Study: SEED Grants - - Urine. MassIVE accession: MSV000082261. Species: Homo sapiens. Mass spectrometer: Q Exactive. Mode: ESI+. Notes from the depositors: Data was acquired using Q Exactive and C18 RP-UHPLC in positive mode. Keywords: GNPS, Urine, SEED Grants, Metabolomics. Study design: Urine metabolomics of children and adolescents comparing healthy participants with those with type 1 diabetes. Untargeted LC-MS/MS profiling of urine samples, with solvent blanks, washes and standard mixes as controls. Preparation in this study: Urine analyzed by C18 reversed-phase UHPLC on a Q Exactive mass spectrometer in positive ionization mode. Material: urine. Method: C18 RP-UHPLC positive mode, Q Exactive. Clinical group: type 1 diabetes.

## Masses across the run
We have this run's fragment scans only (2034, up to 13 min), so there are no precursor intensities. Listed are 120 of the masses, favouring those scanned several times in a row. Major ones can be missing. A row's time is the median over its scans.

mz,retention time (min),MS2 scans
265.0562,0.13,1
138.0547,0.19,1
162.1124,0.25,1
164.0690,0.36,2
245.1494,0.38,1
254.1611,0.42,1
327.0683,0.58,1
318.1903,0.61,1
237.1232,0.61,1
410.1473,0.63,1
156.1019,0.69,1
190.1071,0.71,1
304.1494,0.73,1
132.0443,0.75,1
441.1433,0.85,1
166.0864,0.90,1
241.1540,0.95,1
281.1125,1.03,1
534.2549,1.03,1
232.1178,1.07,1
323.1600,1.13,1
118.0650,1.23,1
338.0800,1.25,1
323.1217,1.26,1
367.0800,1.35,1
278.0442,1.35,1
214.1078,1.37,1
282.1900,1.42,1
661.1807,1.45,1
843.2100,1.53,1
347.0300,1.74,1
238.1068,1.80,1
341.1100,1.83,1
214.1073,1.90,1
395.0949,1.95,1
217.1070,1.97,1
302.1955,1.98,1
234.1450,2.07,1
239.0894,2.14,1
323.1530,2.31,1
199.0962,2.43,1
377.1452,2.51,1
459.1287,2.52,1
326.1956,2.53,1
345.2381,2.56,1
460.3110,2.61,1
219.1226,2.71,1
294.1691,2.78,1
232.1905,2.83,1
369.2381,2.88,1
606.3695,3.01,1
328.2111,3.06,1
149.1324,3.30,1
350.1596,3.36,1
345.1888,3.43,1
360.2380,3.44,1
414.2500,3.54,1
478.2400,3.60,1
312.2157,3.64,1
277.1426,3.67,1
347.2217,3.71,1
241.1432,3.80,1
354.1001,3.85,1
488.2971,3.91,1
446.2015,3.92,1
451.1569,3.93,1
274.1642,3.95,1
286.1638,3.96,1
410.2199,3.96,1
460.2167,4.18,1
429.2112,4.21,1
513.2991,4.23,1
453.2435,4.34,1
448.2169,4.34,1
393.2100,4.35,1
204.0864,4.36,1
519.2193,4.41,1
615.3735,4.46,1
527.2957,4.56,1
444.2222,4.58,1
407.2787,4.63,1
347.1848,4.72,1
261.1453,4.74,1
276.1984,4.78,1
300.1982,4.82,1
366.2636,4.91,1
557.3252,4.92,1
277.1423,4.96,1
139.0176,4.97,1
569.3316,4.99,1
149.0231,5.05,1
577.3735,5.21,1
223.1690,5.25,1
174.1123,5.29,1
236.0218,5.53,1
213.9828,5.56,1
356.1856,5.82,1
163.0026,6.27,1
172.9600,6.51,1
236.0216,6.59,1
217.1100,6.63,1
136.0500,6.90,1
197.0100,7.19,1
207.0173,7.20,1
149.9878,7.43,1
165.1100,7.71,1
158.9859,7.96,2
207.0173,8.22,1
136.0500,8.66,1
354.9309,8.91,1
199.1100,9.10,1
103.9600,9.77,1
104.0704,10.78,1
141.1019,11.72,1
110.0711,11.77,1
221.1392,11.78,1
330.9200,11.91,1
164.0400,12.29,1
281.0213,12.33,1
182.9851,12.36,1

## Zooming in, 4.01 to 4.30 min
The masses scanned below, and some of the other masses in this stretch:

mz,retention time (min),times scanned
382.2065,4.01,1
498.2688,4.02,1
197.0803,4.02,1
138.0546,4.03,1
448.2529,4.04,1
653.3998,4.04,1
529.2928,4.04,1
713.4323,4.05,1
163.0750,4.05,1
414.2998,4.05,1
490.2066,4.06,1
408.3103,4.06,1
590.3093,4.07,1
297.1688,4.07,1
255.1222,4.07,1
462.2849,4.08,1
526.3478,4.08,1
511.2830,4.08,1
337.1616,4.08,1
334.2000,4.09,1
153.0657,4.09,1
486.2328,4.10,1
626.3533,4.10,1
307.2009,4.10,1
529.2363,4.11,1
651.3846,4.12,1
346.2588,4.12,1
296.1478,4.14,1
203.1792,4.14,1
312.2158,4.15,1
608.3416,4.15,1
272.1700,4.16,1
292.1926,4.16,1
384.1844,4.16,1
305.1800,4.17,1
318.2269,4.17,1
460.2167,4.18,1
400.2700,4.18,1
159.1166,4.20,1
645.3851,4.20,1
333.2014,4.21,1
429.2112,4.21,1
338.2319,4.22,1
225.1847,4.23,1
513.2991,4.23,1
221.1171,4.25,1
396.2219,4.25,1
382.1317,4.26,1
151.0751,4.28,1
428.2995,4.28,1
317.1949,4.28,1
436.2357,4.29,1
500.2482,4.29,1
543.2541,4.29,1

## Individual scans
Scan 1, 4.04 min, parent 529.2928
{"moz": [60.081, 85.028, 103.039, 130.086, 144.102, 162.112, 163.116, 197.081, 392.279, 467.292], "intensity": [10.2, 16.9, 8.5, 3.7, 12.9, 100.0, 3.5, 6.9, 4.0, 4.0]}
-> Formula candidates: C26H45N2O7S+, score 0.54. Under C26H45N2O7S+: fragment formulas: 197.081 C10H13O4+, 162.112 C7H16NO3+, 144.102 C7H14NO2+, 103.039 C4H7O3+, 85.028 C4H5O2+, 60.081 C3H10N+.

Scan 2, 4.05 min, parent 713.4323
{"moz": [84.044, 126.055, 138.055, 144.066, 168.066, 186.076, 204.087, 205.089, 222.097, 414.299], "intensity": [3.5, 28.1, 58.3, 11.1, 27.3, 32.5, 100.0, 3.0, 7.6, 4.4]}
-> Low-mass fragments fit 168.066 C8H10NO3+, 144.066 C6H10NO3+, 138.055 C7H8NO2+, 126.055 C6H8NO2+.

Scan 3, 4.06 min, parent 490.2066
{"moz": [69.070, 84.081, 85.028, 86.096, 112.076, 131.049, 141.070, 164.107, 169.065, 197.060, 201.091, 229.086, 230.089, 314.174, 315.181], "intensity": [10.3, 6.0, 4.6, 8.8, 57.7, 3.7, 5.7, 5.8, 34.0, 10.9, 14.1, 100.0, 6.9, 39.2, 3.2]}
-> Likely formula C25H31NO9 ([M+H]+, ion C25H32NO9+). Likely class: Organooxygen compounds.
Chance of each structure for C25H31NO9 [M+H]+: COc1cc(C=CC=CC=CC(=O)N2CCCCC2)ccc1OC1OC(C(=O)O)C(O)C(O)C1O (in silico) (15%); other (85%)
Peaks: 69.070 C5H9+; 84.081 C5H10N+; 85.028 C4H5O2+; 86.096 C5H12N+; 112.076 C6H10NO+; 141.070 C11H9+; 164.107 C10H14NO+; 169.065 C12H9O+; 197.060 C13H9O2+; 201.091 C13H13O2+; 229.086 C14H13O3+; 314.174 C19H24NO3+

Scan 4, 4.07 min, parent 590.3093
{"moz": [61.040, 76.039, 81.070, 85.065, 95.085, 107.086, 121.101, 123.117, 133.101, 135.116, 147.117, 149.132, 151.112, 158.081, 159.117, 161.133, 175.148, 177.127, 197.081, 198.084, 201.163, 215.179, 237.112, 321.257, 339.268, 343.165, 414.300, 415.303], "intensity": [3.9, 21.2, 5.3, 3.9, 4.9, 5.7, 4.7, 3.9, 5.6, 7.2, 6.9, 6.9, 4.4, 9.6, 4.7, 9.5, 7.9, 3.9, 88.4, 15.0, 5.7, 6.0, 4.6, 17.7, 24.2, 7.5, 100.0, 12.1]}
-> Formula candidates: C27H48N3O9S+, score 0.33. Low-mass fragments fit 161.133 C12H17+, 158.081 C7H12NO3+, 149.132 C11H17+, 147.117 C11H15+, 135.116 C10H15+, 133.101 C10H13+, 107.086 C8H11+, 81.070 C6H9+, 76.039 C2H6NO2+.

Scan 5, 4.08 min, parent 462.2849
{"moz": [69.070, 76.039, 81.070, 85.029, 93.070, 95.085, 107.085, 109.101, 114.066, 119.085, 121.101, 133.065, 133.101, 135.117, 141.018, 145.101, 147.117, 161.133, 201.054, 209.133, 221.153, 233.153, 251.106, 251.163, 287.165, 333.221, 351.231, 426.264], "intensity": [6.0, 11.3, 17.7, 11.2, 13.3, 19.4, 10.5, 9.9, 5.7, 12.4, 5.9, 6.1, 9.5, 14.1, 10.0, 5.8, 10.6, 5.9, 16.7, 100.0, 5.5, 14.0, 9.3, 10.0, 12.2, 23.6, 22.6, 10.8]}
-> Likely formula C26H39NO6 ([M+H]+, ion C26H40NO6+).
Chance of each structure for C26H39NO6 [M+H]+: CC(CCC(=O)NCC(=O)O)C1CCC2C3C(O)CC4=CC(=O)CCC4(C)C3CC(O)C12C (in silico) (10%); other (90%)
Peaks: 69.070 C5H9+; 76.039 C2H6NO2+; 81.070 C6H9+; 85.029 C4H5O2+; 93.070 C7H9+; 95.085 C7H11+; 107.085 C8H11+; 109.101 C8H13+; 119.085 C9H11+; 121.101 C9H13+; 133.065 C9H9O+; 133.101 C10H13+; 135.117 C10H15+; 141.018 C6H5O4+; 145.101 C11H13+; 147.117 C11H15+; 161.133 C12H17+; 201.054 C12H9O3+; 209.133 C16H17+; 221.153 C14H21O2+; 233.153 C15H21O2+; 251.106 C17H15O2+; 251.163 C15H23O3+; 287.165 C18H23O3+; 333.221 C24H29O+; 351.231 C24H31O2+; 426.264 C26H36NO4+ (loss of 2 H2O)

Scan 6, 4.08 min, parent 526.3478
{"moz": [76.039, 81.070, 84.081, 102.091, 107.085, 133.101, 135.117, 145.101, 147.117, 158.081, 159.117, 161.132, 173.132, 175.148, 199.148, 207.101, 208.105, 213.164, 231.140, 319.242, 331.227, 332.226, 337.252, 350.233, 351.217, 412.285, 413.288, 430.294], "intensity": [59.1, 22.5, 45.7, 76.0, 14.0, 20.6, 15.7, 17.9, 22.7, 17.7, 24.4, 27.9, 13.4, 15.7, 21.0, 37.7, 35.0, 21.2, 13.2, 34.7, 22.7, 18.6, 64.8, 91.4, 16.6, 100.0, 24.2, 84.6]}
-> Formula candidates: C27H48N3O7+, score 0.43. Low-mass fragments fit 173.132 C13H17+, 161.132 C12H17+, 159.117 C12H15+, 158.081 C7H12NO3+, 147.117 C11H15+, 145.101 C11H13+, 135.117 C10H15+, 133.101 C10H13+, 107.085 C8H11+, 102.091 C5H12NO+, 84.081 C5H10N+, 81.070 C6H9+, 76.039 C2H6NO2+. Often a marker: 84.081 (lysine or pipecolate immonium); isomers are possible.

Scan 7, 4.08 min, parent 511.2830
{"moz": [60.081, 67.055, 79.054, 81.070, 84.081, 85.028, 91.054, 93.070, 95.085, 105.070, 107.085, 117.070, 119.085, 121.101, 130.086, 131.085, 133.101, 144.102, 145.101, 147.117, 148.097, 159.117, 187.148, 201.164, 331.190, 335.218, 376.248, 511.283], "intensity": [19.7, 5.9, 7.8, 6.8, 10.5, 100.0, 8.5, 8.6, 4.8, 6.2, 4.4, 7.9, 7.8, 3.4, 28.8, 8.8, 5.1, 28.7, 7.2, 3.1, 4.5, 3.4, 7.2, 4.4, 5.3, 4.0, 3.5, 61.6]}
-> Formula candidates: C26H43N2O6S+, score 0.70. Under C26H43N2O6S+: assigned product ions: 331.190 C20H27O4+, 201.164 C15H21+, 187.148 C14H19+, 148.097 C6H14NO3+, 145.101 C11H13+, 144.102 C7H14NO2+, 133.101 C10H13+, 131.085 C10H11+, 130.086 C6H12NO2+, 119.085 C9H11+, 117.070 C9H9+, 107.085 C8H11+, 105.070 C8H9+, 95.085 C7H11+, 93.070 C7H9+, 91.054 C7H7+, 85.028 C4H5O2+, 84.081 C5H10N+, 81.070 C6H9+, 79.054 C6H7+, 67.055 C5H7+, 60.081 C3H10N+.

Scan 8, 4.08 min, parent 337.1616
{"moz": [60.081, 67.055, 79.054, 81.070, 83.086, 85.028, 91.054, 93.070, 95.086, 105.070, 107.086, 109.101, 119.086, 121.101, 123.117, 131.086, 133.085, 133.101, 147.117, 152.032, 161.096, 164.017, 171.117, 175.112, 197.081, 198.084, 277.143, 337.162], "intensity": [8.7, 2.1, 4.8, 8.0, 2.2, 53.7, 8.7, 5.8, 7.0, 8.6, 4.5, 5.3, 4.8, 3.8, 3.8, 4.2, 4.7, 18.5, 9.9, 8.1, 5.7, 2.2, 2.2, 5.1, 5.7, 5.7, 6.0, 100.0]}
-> Likely formula C16H26O6 ([M+Na]+, ion C16H26NaO6+). Another ion of the same compound would help confirm this.
Peaks: 79.054 C6H7+; 81.070 C6H9+; 83.086 C6H11+; 85.028 C4H5O2+; 91.054 C7H7+; 93.070 C7H9+; 95.086 C7H11+; 105.070 C8H9+; 107.086 C8H11+; 109.101 C8H13+; 119.086 C9H11+; 121.101 C9H13+; 123.117 C9H15+; 131.086 C10H11+; 133.101 C10H13+; 147.117 C11H15+; 161.096 C11H13O+; 171.117 C13H15+; 175.112 C12H15O+; 197.081 C10H13O4+; 277.143 C16H21O4+; 337.162 C16H26NaO6+ (precursor)

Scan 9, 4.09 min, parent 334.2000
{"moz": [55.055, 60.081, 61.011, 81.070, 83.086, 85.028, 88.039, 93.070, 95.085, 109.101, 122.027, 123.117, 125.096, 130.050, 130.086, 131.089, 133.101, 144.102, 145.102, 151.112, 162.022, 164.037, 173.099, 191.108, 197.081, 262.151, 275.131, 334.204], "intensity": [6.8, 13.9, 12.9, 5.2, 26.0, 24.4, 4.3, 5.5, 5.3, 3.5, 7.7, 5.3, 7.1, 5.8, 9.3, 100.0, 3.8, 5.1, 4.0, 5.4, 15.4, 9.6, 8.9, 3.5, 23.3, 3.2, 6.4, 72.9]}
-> Low-mass fragments fit 151.112 C10H15O+, 144.102 C7H14NO2+, 130.086 C6H12NO2+, 130.050 C5H8NO3+, 125.096 C8H13O+, 123.117 C9H15+, 95.085 C7H11+, 93.070 C7H9+, 85.028 C4H5O2+, 83.086 C6H11+, 81.070 C6H9+, 60.081 C3H10N+, 55.055 C4H7+. Often a marker: 85.028 (the acylcarnitine marker); isomers are possible.

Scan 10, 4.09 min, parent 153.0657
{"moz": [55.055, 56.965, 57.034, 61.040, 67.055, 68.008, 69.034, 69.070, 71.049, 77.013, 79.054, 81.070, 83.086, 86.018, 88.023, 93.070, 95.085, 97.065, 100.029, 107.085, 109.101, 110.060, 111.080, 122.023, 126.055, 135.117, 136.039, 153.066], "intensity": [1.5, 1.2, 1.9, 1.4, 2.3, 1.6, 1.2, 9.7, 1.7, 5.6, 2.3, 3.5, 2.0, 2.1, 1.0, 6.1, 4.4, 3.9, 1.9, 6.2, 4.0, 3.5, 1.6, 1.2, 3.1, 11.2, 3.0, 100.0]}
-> Ion formula C7H9N2O2+; adduct and structure open.
Peaks: 55.055 C4H7+ (loss of C3H2N2O2); 57.034 C3H5O+ (loss of C4H4N2O); 67.055 C5H7+ (loss of C2H2N2O2); 69.034 C4H5O+ (loss of C3H4N2O); 69.070 C5H9+ (loss of C2N2O2); 71.049 C4H7O+ (loss of C3H2N2O); 77.013 C4HN2+ (loss of C3H8O2); 79.054 C6H7+ (loss of CH2N2O2); 81.070 C6H9+ (loss of CN2O2); 97.065 C6H9O+ (loss of CN2O); 110.060 C6H8NO+ (loss of HNCO); 122.023 C6H4NO2+ (loss of CH5N); 126.055 C6H8NO2+ (loss of HCN); 136.039 C7H6NO2+ (loss of NH3); 153.066 C7H9N2O2+ (precursor)

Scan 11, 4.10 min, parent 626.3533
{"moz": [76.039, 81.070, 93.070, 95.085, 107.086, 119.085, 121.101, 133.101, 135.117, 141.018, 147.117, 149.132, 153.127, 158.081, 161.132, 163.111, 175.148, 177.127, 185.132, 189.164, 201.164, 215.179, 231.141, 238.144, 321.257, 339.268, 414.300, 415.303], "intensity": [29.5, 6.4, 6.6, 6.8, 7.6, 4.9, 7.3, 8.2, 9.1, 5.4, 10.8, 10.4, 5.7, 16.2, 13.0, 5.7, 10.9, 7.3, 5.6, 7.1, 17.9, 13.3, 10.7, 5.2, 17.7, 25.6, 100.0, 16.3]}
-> [M+H]+ of C32H51NO11; a weak lead is Glycochenodeoxycholic acid 3-glucuronide, CC(CCC(=O)NCC(=O)O)C1CCC2C3C(O)CC4CC(OC5OC(C(=O)O)C(O)C(O)C5O)CCC4(C)C3CCC12C or something close to it. Likely class: Steroids and steroid derivatives.
Chance of each structure for C32H51NO11 [M+H]+: Glycochenodeoxycholic acid 3-glucuronide, CC(CCC(=O)NCC(=O)O)C1CCC2C3C(O)CC4CC(OC5OC(C(=O)O)C(O)C(O)C5O)CCC4(C)C3CCC12C (17%); CC(CCC(=O)NCC(=O)O)C1CCC2C3CCC4CC(OC5OC(C(=O)O)C(O)C(O)C5O)CCC4(C)C3CC(O)C12C (in silico) (4%); other (79%)
Peaks: 76.039 C2H6NO2+; 81.070 C6H9+; 93.070 C7H9+; 95.085 C7H11+; 107.086 C8H11+; 119.085 C9H11+; 121.101 C9H13+; 133.101 C10H13+; 135.117 C10H15+; 141.018 C6H5O4+; 147.117 C11H15+; 149.132 C11H17+; 153.127 C10H17O+; 158.081 C7H12NO3+; 161.132 C12H17+; 163.111 C11H15O+; 175.148 C13H19+; 177.127 C12H17O+; 185.132 C14H17+; 189.164 C14H21+; 201.164 C15H21+; 215.179 C16H23+; 238.144 C13H20NO3+; 321.257 C24H33+; 339.268 C24H35O+; 414.300 C26H40NO3+

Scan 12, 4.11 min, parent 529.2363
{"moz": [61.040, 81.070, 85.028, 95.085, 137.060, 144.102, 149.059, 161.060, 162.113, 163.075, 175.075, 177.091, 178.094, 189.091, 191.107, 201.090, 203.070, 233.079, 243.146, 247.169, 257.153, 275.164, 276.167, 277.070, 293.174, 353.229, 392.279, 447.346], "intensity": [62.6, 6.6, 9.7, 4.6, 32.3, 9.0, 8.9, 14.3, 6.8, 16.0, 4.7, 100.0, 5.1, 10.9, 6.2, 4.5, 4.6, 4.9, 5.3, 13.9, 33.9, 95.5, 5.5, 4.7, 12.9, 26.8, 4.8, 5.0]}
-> Formula candidates: C28H37N2O6S+, score 0.34. Low-mass fragments fit 162.113 C7H16NO3+, 144.102 C7H14NO2+, 85.028 C4H5O2+, 81.070 C6H9+.

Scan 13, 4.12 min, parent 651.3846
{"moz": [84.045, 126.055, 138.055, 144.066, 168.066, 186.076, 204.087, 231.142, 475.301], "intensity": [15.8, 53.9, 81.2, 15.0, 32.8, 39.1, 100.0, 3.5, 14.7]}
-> Ion formula C34H55N2O10+; adduct and structure open. Likely class: Steroids and steroid derivatives.
Chance of each structure: CC(=O)NC1C(OC2CCC3(C)C(C2)CC(O)C2C3CC(O)C3(C)C(C(C)CCC(=O)NCC(=O)O)CCC23)OC(CO)C(O)C1O as [M+H-H2O]+ (21%); CC(=O)NC1C(OC2CC3CC(=O)CCC3(C)C3CCC4(C)C(C(C)CCC(=O)NCC(=O)O)CCC4C23)OC(CO)C(O)C1O as [M+H]+ (in silico) (7%); other (72%)
Peaks: 84.045 C4H6NO+; 126.055 C6H8NO2+; 138.055 C7H8NO2+; 144.066 C6H10NO3+; 168.066 C8H10NO3+; 186.076 C8H12NO4+; 204.087 C8H14NO5+; 475.301 C23H43N2O8+

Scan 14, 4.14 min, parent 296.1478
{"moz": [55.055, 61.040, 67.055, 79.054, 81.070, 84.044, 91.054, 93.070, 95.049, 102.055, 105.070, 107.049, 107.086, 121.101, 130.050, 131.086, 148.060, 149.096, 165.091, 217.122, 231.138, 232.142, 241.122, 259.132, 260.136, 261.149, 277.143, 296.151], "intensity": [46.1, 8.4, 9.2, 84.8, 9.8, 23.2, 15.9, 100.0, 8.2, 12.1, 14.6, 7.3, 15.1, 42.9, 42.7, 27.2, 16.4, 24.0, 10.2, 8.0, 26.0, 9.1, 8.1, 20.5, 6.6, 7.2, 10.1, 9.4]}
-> Likely formula C15H21NO5 ([M+H]+, ion C15H22NO5+).
Peaks: 55.055 C4H7+; 67.055 C5H7+; 79.054 C6H7+; 81.070 C6H9+; 84.044 C4H6NO+; 91.054 C7H7+; 93.070 C7H9+; 95.049 C6H7O+; 102.055 C4H8NO2+; 105.070 C8H9+; 107.049 C7H7O+; 107.086 C8H11+; 121.101 C9H13+; 130.050 C5H8NO3+; 131.086 C10H11+; 148.060 C5H10NO4+; 149.096 C10H13O+; 165.091 C10H13O2+; 217.122 C14H17O2+ (loss of CH5NO3); 296.151 C15H22NO5+ (precursor)

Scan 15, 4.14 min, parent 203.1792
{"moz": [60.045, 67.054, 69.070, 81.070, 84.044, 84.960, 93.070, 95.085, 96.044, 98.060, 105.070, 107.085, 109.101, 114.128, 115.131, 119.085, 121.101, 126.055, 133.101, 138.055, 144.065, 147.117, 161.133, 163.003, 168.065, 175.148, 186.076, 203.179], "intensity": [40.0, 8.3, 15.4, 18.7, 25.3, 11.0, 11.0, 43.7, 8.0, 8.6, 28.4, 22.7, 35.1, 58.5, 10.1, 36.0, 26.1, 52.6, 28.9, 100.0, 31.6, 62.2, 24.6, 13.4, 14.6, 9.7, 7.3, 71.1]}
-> Ion formula C15H23+; adduct and structure open.

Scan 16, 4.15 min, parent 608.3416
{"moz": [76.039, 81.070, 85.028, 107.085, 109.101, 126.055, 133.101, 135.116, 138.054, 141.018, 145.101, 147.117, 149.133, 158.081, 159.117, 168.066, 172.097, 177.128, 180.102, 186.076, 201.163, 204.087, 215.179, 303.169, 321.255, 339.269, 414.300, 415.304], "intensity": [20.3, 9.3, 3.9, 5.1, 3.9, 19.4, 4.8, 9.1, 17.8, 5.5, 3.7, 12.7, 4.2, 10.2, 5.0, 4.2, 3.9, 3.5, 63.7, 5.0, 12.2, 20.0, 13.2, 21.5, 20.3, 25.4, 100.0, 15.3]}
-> Tentative composition C32H50NO10+.
Peaks: 76.039 C2H6NO2+; 81.070 C6H9+; 107.085 C8H11+; 126.055 C6H8NO2+; 133.101 C10H13+; 135.116 C10H15+; 138.054 C7H8NO2+; 141.018 C6H5O4+; 147.117 C11H15+; 149.133 C11H17+; 158.081 C7H12NO3+; 159.117 C12H15+; 168.066 C8H10NO3+; 180.102 C10H14NO2+; 186.076 C8H12NO4+; 201.163 C15H21+; 204.087 C8H14NO5+; 215.179 C16H23+; 339.269 C24H35O+; 414.300 C26H40NO3+

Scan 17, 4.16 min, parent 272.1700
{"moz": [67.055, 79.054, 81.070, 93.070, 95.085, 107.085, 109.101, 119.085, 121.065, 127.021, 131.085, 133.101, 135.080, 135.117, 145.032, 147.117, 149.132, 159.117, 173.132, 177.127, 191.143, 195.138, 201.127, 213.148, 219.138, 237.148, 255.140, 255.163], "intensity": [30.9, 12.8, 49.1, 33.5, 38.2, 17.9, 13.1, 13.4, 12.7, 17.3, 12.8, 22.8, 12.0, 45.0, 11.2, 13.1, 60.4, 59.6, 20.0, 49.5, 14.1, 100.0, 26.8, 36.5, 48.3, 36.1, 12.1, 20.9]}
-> Low-mass fragments fit 67.055 C5H7+.

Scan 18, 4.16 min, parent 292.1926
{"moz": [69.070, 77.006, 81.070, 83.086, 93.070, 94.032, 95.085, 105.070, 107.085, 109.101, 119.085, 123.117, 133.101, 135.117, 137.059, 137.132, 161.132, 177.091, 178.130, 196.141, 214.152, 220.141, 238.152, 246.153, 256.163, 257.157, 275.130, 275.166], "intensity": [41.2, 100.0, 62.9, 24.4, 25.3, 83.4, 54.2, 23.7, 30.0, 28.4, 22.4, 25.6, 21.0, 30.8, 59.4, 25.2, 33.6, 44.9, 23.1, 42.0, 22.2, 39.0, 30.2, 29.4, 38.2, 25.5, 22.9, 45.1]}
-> Formula candidates: C14H30NO3S+, score 0.14. Precursor loses NH3 to 275.166, H2O + NH3 to 257.157. Low-mass fragments fit 133.101 C10H13+, 83.086 C6H11+, 81.070 C6H9+, 69.070 C5H9+.

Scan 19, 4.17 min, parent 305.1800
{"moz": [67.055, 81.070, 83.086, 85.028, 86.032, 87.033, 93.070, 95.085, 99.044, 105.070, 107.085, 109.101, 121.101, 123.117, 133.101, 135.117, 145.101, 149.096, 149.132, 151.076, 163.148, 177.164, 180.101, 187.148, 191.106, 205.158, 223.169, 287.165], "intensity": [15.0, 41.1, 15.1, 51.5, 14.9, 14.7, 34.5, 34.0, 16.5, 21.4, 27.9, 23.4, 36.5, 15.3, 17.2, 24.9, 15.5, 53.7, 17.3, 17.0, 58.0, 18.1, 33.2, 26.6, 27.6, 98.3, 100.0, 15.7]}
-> Low-mass fragments fit 145.101 C11H13+, 123.117 C9H15+, 105.070 C8H9+, 99.044 C5H7O2+, 95.085 C7H11+, 93.070 C7H9+, 85.028 C4H5O2+, 83.086 C6H11+, 81.070 C6H9+, 67.055 C5H7+.

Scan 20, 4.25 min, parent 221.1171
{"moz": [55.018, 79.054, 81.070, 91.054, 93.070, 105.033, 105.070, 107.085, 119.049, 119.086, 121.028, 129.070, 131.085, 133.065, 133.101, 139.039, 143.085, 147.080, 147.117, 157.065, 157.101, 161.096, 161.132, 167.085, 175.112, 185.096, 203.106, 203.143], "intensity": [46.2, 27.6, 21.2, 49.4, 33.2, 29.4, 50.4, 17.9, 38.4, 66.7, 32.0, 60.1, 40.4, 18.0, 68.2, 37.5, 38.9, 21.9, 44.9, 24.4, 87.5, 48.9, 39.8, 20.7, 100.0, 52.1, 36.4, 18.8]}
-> Precursor loses 2 H2O to 185.096, CH2O2 to 175.112, C2H4O2 to 161.096, CH2O2 + H2O to 157.101. Low-mass fragments fit 161.132 C12H17+, 157.101 C12H13+, 147.117 C11H15+, 143.085 C11H11+, 139.039 C7H7O3+, 133.101 C10H13+, 131.085 C10H11+, 129.070 C10H9+, 119.086 C9H11+, 107.085 C8H11+, 105.070 C8H9+, 93.070 C7H9+, 91.054 C7H7+, 81.070 C6H9+, 79.054 C6H7+, 55.018 C3H3O+. Often a marker: 91.054 (benzyl or tropylium); isomers are possible.

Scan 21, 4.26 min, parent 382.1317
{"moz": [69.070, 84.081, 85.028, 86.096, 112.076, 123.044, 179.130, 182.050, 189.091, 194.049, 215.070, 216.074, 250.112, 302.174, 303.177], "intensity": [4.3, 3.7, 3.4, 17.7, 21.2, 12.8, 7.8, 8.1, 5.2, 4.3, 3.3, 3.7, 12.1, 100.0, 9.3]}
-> Formula candidates: C18H24NO6S+, score 0.19. Precursor loses SO3 to 302.174. Low-mass fragments fit 123.044 C7H7O2+, 112.076 C6H10NO+, 86.096 C5H12N+. Often a marker: 86.096 (leucine or isoleucine immonium); isomers are possible.

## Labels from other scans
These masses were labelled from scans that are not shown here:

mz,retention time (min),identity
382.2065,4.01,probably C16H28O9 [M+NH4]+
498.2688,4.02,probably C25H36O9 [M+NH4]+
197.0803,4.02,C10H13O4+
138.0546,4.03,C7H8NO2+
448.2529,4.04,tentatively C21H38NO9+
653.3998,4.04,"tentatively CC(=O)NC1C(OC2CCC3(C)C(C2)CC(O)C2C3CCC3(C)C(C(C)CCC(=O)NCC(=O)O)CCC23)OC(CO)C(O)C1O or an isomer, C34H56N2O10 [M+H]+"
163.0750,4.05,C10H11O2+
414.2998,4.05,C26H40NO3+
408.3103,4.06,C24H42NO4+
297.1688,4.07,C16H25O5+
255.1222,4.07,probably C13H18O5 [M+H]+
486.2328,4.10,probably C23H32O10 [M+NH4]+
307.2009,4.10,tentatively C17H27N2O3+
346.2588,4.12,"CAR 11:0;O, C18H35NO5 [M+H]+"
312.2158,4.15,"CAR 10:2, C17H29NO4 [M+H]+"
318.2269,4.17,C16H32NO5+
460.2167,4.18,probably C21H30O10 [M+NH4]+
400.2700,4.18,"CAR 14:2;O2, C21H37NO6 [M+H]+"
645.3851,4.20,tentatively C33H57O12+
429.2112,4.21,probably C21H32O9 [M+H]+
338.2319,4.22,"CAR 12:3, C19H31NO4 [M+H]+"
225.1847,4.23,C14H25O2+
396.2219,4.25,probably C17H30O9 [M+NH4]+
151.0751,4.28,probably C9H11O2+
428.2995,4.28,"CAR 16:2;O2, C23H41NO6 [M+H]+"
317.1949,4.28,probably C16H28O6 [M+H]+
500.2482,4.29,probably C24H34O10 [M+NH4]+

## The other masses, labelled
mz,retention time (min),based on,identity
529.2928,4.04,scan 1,unlabelled
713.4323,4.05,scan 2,unlabelled
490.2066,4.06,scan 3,probably C25H31NO9 [M+H]+
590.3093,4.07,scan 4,unlabelled
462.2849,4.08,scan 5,probably C26H39NO6 [M+H]+
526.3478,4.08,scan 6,unlabelled
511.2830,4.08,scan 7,unlabelled
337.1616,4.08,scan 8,probably C16H26O6 [M+Na]+
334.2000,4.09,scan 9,unlabelled
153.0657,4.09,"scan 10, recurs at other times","C7H9N2O2+ (perhaps background, or a peak's tail)"
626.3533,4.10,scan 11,"tentatively Glycochenodeoxycholic acid 3-glucuronide or an isomer, C32H51NO11 [M+H]+"
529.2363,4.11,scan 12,unlabelled
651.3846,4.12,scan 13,C34H55N2O10+
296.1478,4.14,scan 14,probably C15H21NO5 [M+H]+
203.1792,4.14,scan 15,probably C15H23+
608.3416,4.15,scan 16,tentatively C32H50NO10+
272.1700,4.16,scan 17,unlabelled
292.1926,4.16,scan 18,unlabelled
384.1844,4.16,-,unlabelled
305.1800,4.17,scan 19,unlabelled
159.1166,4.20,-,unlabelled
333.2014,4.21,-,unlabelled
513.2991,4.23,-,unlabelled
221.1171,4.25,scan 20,unlabelled
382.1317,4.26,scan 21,unlabelled
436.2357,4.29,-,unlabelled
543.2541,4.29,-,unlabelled